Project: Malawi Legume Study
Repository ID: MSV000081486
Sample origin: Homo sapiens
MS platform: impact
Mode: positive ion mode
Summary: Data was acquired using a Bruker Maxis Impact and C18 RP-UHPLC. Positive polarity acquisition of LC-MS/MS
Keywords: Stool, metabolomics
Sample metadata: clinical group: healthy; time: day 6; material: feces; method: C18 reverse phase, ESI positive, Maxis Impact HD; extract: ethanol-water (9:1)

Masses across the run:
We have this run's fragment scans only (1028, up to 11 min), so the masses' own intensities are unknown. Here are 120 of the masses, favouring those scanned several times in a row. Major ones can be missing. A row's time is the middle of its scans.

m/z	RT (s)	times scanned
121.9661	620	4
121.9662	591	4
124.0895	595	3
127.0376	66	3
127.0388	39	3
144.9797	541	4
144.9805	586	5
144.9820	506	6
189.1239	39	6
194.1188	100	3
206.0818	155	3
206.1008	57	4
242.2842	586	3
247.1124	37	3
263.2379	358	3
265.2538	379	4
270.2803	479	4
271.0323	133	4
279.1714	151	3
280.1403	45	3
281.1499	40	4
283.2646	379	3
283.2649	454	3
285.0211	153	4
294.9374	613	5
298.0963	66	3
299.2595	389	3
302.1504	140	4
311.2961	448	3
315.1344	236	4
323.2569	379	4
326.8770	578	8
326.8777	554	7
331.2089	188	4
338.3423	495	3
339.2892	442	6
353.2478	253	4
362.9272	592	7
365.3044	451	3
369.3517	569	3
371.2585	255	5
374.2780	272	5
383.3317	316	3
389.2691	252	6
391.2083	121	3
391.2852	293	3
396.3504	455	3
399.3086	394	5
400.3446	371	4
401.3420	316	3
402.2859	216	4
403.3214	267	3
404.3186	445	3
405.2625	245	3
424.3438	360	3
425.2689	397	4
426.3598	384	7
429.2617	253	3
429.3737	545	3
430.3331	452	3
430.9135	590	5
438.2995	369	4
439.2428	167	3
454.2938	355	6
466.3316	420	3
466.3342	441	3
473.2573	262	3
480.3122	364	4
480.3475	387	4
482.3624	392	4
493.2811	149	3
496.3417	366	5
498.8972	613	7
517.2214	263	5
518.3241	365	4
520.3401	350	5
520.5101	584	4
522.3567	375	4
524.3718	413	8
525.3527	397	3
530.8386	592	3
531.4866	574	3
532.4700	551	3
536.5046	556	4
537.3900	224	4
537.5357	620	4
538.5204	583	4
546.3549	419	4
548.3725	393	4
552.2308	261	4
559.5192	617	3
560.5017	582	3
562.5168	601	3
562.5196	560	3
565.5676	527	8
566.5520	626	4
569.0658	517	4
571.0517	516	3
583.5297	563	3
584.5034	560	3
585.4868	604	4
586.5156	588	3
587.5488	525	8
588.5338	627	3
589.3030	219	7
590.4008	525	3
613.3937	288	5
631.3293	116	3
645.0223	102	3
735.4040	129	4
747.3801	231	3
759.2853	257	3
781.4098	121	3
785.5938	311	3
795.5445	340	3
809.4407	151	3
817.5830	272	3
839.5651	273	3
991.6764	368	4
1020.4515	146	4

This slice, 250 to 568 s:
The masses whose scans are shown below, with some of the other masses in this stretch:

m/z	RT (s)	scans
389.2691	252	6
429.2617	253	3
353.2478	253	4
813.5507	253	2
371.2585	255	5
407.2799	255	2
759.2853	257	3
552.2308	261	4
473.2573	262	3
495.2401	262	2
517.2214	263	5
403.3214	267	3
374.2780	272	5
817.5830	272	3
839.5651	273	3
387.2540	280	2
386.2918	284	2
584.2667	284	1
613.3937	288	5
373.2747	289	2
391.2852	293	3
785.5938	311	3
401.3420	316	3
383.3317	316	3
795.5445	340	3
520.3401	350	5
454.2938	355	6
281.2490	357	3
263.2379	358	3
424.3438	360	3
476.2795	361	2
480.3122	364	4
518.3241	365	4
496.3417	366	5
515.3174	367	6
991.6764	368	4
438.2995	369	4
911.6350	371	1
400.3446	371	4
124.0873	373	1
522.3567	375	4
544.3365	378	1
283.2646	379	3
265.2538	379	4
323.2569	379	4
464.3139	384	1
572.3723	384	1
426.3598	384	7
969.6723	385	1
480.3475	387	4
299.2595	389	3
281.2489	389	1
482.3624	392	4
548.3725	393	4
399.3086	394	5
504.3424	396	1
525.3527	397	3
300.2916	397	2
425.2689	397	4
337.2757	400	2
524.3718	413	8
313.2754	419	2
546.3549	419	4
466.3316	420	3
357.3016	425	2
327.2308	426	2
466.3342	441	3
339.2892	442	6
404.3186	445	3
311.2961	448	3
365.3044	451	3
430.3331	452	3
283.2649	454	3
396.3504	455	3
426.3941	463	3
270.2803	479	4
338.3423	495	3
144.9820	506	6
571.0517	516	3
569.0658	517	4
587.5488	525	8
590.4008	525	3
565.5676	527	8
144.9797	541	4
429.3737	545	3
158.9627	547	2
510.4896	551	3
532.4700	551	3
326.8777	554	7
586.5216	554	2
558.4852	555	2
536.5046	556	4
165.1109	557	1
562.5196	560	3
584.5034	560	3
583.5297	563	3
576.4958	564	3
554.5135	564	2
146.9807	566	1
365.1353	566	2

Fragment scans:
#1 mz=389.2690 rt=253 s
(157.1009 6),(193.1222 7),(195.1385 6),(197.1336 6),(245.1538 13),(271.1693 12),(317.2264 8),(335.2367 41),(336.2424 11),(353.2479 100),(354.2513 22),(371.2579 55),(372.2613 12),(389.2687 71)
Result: Ion formula C24H37O4+; adduct and structure open. Estimated probability 1.00.
Peak formulas, by exact mass: 157.1009 C12H13+; 193.1222 C12H17O2+; 195.1385 C12H19O2+; 197.1336 C15H17+; 245.1538 C16H21O2+; 271.1693 C18H23O2+; 317.2264 C24H29+; 335.2367 C24H31O+ (3 H2O lost); 353.2479 C24H33O2+ (2 H2O lost); 371.2579 C24H35O3+ (H2O lost); 389.2687 precursor

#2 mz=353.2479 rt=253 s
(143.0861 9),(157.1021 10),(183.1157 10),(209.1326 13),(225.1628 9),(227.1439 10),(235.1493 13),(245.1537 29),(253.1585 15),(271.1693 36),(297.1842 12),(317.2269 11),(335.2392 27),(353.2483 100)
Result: Ion formula C24H33O2+; adduct and structure open. Estimated probability 1.00. Class: Steroids and steroid derivatives. May be an in-source fragment.
Peak formulas, by exact mass: 143.0861 C11H11+; 157.1021 C12H13+; 209.1326 C16H17+; 225.1628 C17H21+; 227.1439 C16H19O+; 235.1493 C18H19+; 245.1537 C16H21O2+; 253.1585 C18H21O+; 271.1693 C18H23O2+ (C6H10 lost); 297.1842 C20H25O2+ (C4H8 lost); 317.2269 C24H29+ (2 H2O lost); 335.2392 C24H31O+ (H2O lost); 353.2483 precursor

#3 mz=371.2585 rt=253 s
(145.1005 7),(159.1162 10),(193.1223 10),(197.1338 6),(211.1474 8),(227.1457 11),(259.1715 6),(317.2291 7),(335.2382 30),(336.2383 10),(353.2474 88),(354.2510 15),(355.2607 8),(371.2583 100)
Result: Ion formula C24H35O3+; adduct and structure open. Estimated probability 1.00. Class: Steroids and steroid derivatives.
Peak formulas, by exact mass: 145.1005 C11H13+; 159.1162 C12H15+; 193.1223 C12H17O2+; 197.1338 C15H17+; 211.1474 C16H19+; 335.2382 C24H31O+ (2 H2O lost); 353.2474 C24H33O2+ (H2O lost); 371.2583 precursor

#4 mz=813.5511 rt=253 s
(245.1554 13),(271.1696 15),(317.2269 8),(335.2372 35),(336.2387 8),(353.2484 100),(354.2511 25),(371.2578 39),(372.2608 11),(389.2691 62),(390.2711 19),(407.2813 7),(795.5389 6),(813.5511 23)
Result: Ion formula C48H77O10+; adduct and structure open. Estimated probability 1.00. Class: Steroids and steroid derivatives.
Peak formulas, by exact mass: 271.1696 C18H23O2+; 317.2269 C24H29+; 335.2372 C24H31O+; 353.2484 C24H33O2+; 371.2578 C24H35O3+; 389.2691 C24H37O4+; 407.2813 C24H39O5+; 795.5389 C48H75O9+ (H2O lost); 813.5511 precursor

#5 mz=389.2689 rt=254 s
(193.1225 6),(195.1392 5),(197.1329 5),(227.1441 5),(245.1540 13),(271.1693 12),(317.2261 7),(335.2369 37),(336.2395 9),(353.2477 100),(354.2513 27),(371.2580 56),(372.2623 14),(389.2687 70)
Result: Ion formula C24H37O4+; adduct and structure open. Estimated probability 1.00. Class: Steroids and steroid derivatives.
Peak formulas, by exact mass: 193.1225 C12H17O2+; 195.1392 C12H19O2+; 197.1329 C15H17+; 227.1441 C16H19O+; 245.1540 C16H21O2+; 271.1693 C18H23O2+; 317.2261 C24H29+; 335.2369 C24H31O+ (3 H2O lost); 353.2477 C24H33O2+ (2 H2O lost); 371.2580 C24H35O3+ (H2O lost); 389.2687 precursor

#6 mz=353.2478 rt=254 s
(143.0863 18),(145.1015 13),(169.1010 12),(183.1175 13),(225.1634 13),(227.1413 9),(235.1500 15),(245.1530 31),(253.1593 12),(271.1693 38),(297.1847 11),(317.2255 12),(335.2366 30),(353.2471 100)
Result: Ion formula C24H33O2+; adduct and structure open. Estimated probability 1.00. Class: Steroids and steroid derivatives. May be an in-source fragment.
Peak formulas, by exact mass: 143.0863 C11H11+; 145.1015 C11H13+; 169.1010 C13H13+; 183.1175 C14H15+; 225.1634 C17H21+; 245.1530 C16H21O2+; 253.1593 C18H21O+; 271.1693 C18H23O2+ (C6H10 lost); 297.1847 C20H25O2+ (C4H8 lost); 317.2255 C24H29+ (2 H2O lost); 335.2366 C24H31O+ (H2O lost); 353.2471 precursor

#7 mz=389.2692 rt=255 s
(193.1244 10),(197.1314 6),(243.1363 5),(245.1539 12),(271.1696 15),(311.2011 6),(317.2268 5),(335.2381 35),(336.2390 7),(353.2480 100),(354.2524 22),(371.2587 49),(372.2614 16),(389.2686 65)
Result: Ion formula C24H37O4+; adduct and structure open. Estimated probability 1.00. Class: Steroids and steroid derivatives.
Peak formulas, by exact mass: 197.1314 C15H17+; 245.1539 C16H21O2+; 271.1696 C18H23O2+; 311.2011 C21H27O2+; 317.2268 C24H29+; 335.2381 C24H31O+ (3 H2O lost); 353.2480 C24H33O2+ (2 H2O lost); 371.2587 C24H35O3+ (H2O lost); 389.2686 precursor

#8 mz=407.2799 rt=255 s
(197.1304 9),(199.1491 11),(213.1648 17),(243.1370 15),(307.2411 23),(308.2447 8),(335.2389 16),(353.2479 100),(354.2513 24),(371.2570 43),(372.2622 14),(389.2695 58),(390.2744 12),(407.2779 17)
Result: Ion formula C24H39O5+; adduct and structure open. Estimated probability 1.00. Class: Steroids and steroid derivatives.
Peak formulas, by exact mass: 199.1491 C15H19+; 213.1648 C16H21+; 307.2411 C23H31+; 335.2389 C24H31O+; 353.2479 C24H33O2+ (3 H2O lost); 371.2570 C24H35O3+ (2 H2O lost); 389.2695 C24H37O4+ (H2O lost); 407.2779 precursor

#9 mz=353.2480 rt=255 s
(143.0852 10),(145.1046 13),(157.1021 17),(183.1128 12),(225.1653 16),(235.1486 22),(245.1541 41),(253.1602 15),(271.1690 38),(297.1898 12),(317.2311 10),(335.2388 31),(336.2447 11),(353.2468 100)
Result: Ion formula C24H33O2+; adduct and structure open. Estimated probability 1.00. Class: Steroids and steroid derivatives. May be an in-source fragment.
Peak formulas, by exact mass: 143.0852 C11H11+; 157.1021 C12H13+; 225.1653 C17H21+; 235.1486 C18H19+; 245.1541 C16H21O2+; 253.1602 C18H21O+; 271.1690 C18H23O2+ (C6H10 lost); 335.2388 C24H31O+ (H2O lost); 353.2468 precursor

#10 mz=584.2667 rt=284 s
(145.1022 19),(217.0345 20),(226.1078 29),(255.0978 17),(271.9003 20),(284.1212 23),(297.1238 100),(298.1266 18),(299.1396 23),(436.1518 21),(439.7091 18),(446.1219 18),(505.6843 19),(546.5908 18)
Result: Fragments with one fitting formula: 145.1022 C11H13+.

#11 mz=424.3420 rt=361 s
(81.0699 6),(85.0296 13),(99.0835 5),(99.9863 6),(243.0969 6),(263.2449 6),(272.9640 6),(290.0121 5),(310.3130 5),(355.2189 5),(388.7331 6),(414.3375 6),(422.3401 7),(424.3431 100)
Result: Tentative composition C25H46NO4+.

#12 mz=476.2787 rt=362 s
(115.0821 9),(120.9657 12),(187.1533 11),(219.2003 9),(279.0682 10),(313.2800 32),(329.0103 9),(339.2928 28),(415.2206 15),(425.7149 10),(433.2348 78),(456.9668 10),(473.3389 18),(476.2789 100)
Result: Tentative composition C28H39NNaO4+. Another ion of the same compound would help confirm this.

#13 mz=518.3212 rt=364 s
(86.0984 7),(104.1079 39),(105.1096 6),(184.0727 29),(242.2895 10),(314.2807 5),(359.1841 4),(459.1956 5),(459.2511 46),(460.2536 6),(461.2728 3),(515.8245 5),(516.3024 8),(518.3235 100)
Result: Probably LPC 16:0, C24H50NO7P, as [M+Na]+. Estimated probability 0.83.
Peak formulas, by exact mass: 104.1079 C5H14NO+; 459.2511 C21H41NaO7P+ (C3H9N lost); 518.3235 precursor

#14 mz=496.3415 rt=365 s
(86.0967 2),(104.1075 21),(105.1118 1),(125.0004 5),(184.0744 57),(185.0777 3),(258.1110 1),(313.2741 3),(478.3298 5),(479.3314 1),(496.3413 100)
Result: Elutes with scan 13, and together they fit one molecule, C24H50NO7P, as [M+Na]+ there and [M+H]+ here. Fragments are those of a lysophosphatidylcholine. Mass fits LPC 16:0, C24H50NO7P, as [M+H]+.
Peak formulas, by exact mass: 104.1075 C5H14NO+; 125.0004 C2H6O4P+; 184.0744 C5H15NO4P+; 313.2741 C19H37O3+; 478.3298 C24H49NO6P+ (H2O lost); 496.3413 precursor

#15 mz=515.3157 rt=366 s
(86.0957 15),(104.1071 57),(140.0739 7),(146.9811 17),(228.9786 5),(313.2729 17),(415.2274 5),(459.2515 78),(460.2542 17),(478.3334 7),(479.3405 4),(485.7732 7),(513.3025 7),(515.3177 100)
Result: Precursor loses C4H8 to 459.2515. Fragments with one fitting formula: 104.1071 C5H14NO+, 86.0957 C5H12N+.

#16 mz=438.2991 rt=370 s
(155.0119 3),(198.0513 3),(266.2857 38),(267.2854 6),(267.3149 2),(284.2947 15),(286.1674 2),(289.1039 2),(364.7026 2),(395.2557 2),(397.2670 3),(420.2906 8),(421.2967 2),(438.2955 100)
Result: Tentatively the lipid LPE O-16:1 (C21H44NO6P, [M+H]+). Estimated probability 0.64.
Peak formulas, by exact mass: 266.2857 C18H36N+; 284.2947 C18H38NO+; 395.2557 C19H40O6P+ (C2H5N lost); 438.2955 precursor

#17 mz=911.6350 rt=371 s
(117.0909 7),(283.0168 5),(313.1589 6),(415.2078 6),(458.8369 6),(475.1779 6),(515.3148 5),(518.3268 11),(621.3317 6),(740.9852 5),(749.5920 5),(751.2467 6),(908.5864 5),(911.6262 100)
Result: Tentative composition C45H92NaO16+. Another ion of the same compound would help confirm this.

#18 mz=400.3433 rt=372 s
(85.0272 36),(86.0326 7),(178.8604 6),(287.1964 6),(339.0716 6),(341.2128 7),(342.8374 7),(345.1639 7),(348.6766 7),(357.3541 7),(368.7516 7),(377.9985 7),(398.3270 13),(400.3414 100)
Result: Tentative composition C23H46NO4+.

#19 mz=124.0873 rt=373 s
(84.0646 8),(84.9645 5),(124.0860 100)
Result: Ion formula C6H10N3+; adduct and structure open. This scan alone may not settle the call.

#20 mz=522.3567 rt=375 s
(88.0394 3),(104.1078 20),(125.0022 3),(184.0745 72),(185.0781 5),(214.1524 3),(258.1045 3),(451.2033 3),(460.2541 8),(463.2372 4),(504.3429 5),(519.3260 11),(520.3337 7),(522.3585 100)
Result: Lipid: LPC 18:1 (C26H52NO7P, [M+H]+).
Peak formulas, by exact mass: 88.0394 C3H6NO2+; 104.1078 C5H14NO+; 184.0745 C5H15NO4P+; 504.3429 C26H51NO6P+ (H2O lost); 522.3585 precursor

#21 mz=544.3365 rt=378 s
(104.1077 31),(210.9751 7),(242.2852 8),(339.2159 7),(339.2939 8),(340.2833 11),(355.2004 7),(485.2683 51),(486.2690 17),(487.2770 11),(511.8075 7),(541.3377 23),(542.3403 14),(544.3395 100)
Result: Appears at about the same time as scan 20, and together they fit one molecule, C26H52NO7P, as [M+H]+ there and [M+Na]+ here. That would make the ion C26H52NNaO7P+.

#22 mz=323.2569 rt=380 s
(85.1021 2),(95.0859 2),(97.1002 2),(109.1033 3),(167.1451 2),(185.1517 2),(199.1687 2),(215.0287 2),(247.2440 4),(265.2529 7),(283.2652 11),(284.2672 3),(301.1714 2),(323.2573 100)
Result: Ion formula C20H35O3+; adduct and structure open. This scan alone may not settle the call.

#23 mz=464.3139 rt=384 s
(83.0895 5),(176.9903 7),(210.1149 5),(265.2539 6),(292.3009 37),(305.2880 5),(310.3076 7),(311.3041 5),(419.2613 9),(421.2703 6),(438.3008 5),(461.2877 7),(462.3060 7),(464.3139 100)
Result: Ion formula C23H47NO6P+; adduct and structure open. This scan alone may not settle the call.

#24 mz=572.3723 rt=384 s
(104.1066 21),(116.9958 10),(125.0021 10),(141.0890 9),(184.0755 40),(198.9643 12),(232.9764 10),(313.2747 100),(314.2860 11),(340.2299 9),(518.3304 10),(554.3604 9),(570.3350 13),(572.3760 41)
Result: Ion C30H55NO7P+, likely [M+H]+ of C30H54NO7P; structure open. Estimated probability 0.79. Class: Glycerophospholipids.
Peak formulas, by exact mass: 104.1066 C5H14NO+; 184.0755 C12H10NO+; 313.2747 C19H37O3+; 314.2860 C22H36N+; 554.3604 C30H53NO6P+ (H2O lost); 572.3760 precursor

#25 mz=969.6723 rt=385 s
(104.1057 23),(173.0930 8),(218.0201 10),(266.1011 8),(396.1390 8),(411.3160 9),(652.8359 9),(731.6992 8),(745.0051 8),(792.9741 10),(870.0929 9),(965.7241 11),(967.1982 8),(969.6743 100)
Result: Ion formula C48H98NaO17+; adduct and structure open. Another ion of the same compound would help confirm this.

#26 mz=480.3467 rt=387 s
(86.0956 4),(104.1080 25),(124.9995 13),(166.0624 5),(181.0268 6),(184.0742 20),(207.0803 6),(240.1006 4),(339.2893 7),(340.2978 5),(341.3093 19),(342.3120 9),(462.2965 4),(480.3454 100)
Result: Ion C24H51NO6P+, likely [M+H]+ of C24H50NO6P; structure open. Estimated probability 0.79. Class: Glycerophospholipids.
Peak formulas, by exact mass: 86.0956 C5H12N+; 104.1080 C5H14NO+; 124.9995 C2H6O4P+; 166.0624 C5H13NO3P+; 181.0268 C5H10O5P+; 184.0742 C5H15NO4P+; 339.2893 C21H39O3+; 480.3454 precursor

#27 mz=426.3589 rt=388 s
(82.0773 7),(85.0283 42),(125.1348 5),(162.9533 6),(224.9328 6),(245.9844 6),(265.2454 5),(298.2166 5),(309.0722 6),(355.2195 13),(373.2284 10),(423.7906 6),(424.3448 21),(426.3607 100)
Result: Tentative composition C25H48NO4+.

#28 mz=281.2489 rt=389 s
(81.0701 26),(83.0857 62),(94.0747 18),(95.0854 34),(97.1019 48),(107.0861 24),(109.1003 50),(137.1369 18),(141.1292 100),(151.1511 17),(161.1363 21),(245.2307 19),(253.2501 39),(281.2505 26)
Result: Tentative composition C18H33O2+.

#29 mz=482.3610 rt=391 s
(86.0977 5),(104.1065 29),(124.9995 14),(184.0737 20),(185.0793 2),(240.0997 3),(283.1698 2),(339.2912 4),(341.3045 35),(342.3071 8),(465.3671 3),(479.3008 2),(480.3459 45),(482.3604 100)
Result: Ion formula C24H53NO6P+; adduct and structure open. Estimated probability 1.00. Class: Glycerophospholipids.
Peak formulas, by exact mass: 104.1065 C5H14NO+; 124.9995 C2H6O4P+; 184.0737 C5H15NO4P+; 240.0997 C8H19NO5P+; 339.2912 C21H39O3+; 341.3045 C21H41O3+; 482.3604 precursor

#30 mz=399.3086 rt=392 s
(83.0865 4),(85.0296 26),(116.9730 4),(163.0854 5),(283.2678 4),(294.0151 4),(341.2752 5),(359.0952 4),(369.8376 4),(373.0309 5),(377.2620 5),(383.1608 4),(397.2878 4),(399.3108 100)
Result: Tentative composition C21H44NaO5+. Another ion of the same compound would help confirm this.

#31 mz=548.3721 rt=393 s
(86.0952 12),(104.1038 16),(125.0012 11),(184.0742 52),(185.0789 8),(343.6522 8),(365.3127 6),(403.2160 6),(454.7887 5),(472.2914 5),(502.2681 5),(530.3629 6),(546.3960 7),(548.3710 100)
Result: Ion C28H55NO7P+, likely [M+H]+ of C28H54NO7P; structure open.

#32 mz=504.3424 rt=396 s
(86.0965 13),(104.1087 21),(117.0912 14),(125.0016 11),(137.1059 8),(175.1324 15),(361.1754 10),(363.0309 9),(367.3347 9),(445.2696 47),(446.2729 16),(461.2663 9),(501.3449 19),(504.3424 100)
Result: Tentatively the lipid LPC O-16:0 (C24H52NO6P, [M+Na]+).

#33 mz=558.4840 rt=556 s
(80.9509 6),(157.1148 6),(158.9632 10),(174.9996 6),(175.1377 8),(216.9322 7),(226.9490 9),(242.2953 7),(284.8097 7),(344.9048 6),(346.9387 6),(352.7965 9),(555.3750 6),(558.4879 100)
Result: Tentative composition C34H65NNaO3+. Another ion of the same compound would help confirm this.

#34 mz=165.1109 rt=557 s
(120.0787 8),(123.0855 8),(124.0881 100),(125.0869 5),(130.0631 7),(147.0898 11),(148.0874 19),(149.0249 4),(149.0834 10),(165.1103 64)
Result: Tentative composition C6H14N4Na+. Another ion of the same compound would help confirm this.

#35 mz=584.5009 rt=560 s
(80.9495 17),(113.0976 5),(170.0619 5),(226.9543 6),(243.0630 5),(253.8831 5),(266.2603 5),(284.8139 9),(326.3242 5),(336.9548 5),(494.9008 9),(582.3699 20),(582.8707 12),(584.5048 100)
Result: Ion formula C36H67NNaO3+; adduct and structure open. Another ion of the same compound would help confirm this.

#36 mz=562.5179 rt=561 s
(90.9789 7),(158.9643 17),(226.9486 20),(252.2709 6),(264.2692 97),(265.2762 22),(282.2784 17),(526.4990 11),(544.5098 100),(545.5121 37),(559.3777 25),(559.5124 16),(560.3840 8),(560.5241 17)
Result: [M+H]+ of Cer 18:1;O2/18:2, C36H67NO3 (rule-based lipid annotation). Double-bond positions are not determined.
Peak formulas, by exact mass: 264.2692 C18H34N+; 282.2784 C18H36NO+; 526.4990 C36H64NO+ (2 H2O lost); 544.5098 C36H66NO2+ (H2O lost)

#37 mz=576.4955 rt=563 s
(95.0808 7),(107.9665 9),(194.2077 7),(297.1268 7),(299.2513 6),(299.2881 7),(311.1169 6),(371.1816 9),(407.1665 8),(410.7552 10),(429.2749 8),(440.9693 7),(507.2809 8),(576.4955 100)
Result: Ion formula C34H67NNaO4+; adduct and structure open. Another ion of the same compound would help confirm this.

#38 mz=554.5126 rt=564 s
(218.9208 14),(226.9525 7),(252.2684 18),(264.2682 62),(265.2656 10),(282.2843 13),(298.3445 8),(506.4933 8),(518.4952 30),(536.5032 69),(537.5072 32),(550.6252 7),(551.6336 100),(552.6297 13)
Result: Ion formula C34H68NO4+; adduct and structure open. This scan alone may not settle the call.

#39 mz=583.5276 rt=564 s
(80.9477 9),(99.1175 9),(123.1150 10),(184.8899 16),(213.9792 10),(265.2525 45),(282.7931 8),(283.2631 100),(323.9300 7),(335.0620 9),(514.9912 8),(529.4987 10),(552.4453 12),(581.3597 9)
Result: Ion C36H71O5+, likely [M+H]+ of C36H70O5; structure open. This scan alone may not settle the call. Estimated probability 0.73.
Peak formulas, by exact mass: 99.1175 C7H15+; 265.2525 C18H33O+; 283.2631 C18H35O2+; 529.4987 C36H65O2+ (3 H2O lost)
Candidates for C36H70O5 [M+H]+, with the chance of each: 12-(12-hydroxyoctadecanoyloxy)octadecanoic acid, CCCCCCC(O)CCCCCCCCCCC(=O)OC(CCCCCC)CCCCCCCCCCC(=O)O, p=0.31; 12-(7-hydroxyoctadecanoyloxy)octadecanoic acid, CCCCCCCCCCCC(O)CCCCCC(=O)OC(CCCCCC)CCCCCCCCCCC(=O)O, p=0.09; 2-(2-hexadecanoyloxyethoxy)ethyl hexadecanoate, CCCCCCCCCCCCCCCC(=O)OCCOCCOC(=O)CCCCCCCCCCCCCCC, p=0.04; none of these, p=0.56

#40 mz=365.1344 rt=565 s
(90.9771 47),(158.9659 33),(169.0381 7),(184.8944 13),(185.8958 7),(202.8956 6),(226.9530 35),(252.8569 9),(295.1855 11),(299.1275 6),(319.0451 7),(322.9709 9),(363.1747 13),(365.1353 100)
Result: Tentative composition C20H22NaO5+. This scan alone may not settle the call. Some main peaks are unassigned, so the spectrum may be mixed.

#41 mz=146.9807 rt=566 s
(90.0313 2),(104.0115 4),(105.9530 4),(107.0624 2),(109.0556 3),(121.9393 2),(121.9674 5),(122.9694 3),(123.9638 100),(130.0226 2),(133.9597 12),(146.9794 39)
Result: Reads as inorganic or metal-containing ion. Estimated probability 0.80.

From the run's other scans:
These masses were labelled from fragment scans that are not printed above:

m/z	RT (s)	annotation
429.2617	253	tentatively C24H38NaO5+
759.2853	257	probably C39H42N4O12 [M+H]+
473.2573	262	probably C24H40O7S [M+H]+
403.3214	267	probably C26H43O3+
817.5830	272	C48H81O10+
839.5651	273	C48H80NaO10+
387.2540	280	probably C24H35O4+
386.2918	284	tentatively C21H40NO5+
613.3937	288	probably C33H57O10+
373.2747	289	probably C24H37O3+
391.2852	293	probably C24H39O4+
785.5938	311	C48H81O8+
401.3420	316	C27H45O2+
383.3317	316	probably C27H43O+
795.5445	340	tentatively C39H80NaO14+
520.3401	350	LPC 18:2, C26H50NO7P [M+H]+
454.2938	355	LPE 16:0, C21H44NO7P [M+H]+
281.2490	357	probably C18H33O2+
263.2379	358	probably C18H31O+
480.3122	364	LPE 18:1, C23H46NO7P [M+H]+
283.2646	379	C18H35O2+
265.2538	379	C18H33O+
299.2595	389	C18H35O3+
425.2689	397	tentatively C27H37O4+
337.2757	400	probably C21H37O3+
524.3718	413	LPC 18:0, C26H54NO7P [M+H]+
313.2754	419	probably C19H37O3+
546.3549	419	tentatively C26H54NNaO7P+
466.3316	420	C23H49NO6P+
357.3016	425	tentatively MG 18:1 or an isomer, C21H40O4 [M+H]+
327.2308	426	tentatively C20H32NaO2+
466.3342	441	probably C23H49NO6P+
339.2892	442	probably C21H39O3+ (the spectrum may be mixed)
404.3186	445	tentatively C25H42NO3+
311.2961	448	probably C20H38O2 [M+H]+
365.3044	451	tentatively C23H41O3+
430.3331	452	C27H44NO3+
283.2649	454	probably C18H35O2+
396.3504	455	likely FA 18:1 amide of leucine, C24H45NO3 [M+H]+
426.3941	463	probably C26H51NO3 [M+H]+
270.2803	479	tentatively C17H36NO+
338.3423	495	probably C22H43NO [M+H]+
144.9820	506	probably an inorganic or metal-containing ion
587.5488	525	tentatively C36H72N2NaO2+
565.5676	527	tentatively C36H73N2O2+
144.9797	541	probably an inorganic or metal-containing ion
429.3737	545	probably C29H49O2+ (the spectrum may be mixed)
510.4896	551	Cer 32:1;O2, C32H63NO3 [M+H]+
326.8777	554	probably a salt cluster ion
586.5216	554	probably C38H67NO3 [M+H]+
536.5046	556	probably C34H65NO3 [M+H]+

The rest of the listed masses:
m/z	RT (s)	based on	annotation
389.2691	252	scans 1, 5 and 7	C24H37O4+
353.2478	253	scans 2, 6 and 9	C24H33O2+
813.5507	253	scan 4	C48H77O10+
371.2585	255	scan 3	C24H35O3+
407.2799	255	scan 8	C24H39O5+
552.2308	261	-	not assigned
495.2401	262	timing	probably [M+Na]+ of the molecule that gives 473.2573 (C24H40O7S)
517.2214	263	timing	probably [M+2Na-H]+ of the molecule that gives 473.2573 (C24H40O7S)
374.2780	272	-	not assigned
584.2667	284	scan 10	not assigned
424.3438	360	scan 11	tentatively C25H46NO4+
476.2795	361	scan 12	tentatively C28H39NNaO4+
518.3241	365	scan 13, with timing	probably [M+Na]+ of the molecule that gives 496.3417 (LPC 16:0)
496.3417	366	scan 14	LPC 16:0, C24H50NO7P [M+H]+
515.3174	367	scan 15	not assigned
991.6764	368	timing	probably [2M+H]+ of the molecule that gives 496.3417 (LPC 16:0)
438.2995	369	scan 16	tentatively LPE O-16:1, C21H44NO6P [M+H]+
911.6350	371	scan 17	tentatively C45H92NaO16+
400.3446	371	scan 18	tentatively C23H46NO4+
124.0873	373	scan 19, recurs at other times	probably C6H10N3+ (perhaps background, or a peak's tail)
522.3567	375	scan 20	LPC 18:1, C26H52NO7P [M+H]+
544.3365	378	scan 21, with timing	probably [M+Na]+ of the molecule that gives 522.3567 (LPC 18:1)
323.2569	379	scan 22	probably C20H35O3+
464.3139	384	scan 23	probably C23H47NO6P+
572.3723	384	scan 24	probably C30H54NO7P [M+H]+
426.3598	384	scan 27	tentatively C25H48NO4+
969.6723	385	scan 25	probably C48H98NaO17+
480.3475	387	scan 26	probably C24H50NO6P [M+H]+
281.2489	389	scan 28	tentatively C18H33O2+
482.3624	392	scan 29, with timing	probably [M+H]+ of the molecule that gives 504.3424 (tentatively LPC O-16:0)
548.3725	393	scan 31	probably C28H54NO7P [M+H]+
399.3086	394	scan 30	tentatively C21H44NaO5+
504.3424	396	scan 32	tentatively LPC O-16:0, C24H52NO6P [M+Na]+
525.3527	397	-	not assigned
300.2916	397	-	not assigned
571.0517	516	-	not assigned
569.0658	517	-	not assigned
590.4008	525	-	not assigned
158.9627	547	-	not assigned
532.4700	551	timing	probably [M+Na]+ of the molecule that gives 510.4896 (Cer 32:1;O2)
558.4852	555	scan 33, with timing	probably [M+Na]+ of the molecule that gives 536.5046 (C34H65NO3)
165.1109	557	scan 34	tentatively C6H14N4Na+
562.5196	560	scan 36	Cer 18:1;O2/18:2, C36H67NO3 [M+H]+
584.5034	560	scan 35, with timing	probably [M+Na]+ of the molecule that gives 562.5196 (Cer 18:1;O2/18:2)
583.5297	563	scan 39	probably C36H70O5 [M+H]+
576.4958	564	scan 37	probably C34H67NNaO4+
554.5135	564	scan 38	probably C34H68NO4+
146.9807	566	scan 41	probably an inorganic or metal-containing ion
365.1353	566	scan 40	tentatively C20H22NaO5+ (the spectrum may be mixed)

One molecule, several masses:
- At 262 s, 3 masses probably come from one molecule, C24H40O7S: 473.2573 [M+H]+, 495.2401 [M+Na]+ and 517.2214 [M+2Na-H]+.
- At 366 s, 3 masses probably come from one molecule, LPC 16:0 (C24H50NO7P): 496.3417 [M+H]+, 518.3241 [M+Na]+ and 991.6764 [2M+H]+.
- At 375 s, 2 masses probably come from one molecule, LPC 18:1 (C26H52NO7P): 522.3567 [M+H]+ and 544.3365 [M+Na]+.
- At 396 s, 2 masses probably come from one molecule, tentatively LPC O-16:0 (C24H52NO6P): 504.3424 [M+Na]+ and 482.3624 [M+H]+.
- At 551 s, 2 masses probably come from one molecule, Cer 32:1;O2 (C32H63NO3): 510.4896 [M+H]+ and 532.4700 [M+Na]+.
- At 556 s, 2 masses probably come from one molecule, C34H65NO3: 536.5046 [M+H]+ and 558.4852 [M+Na]+.
- At 560 s, 2 masses probably come from one molecule, Cer 18:1;O2/18:2 (C36H67NO3): 562.5196 [M+H]+ and 584.5034 [M+Na]+.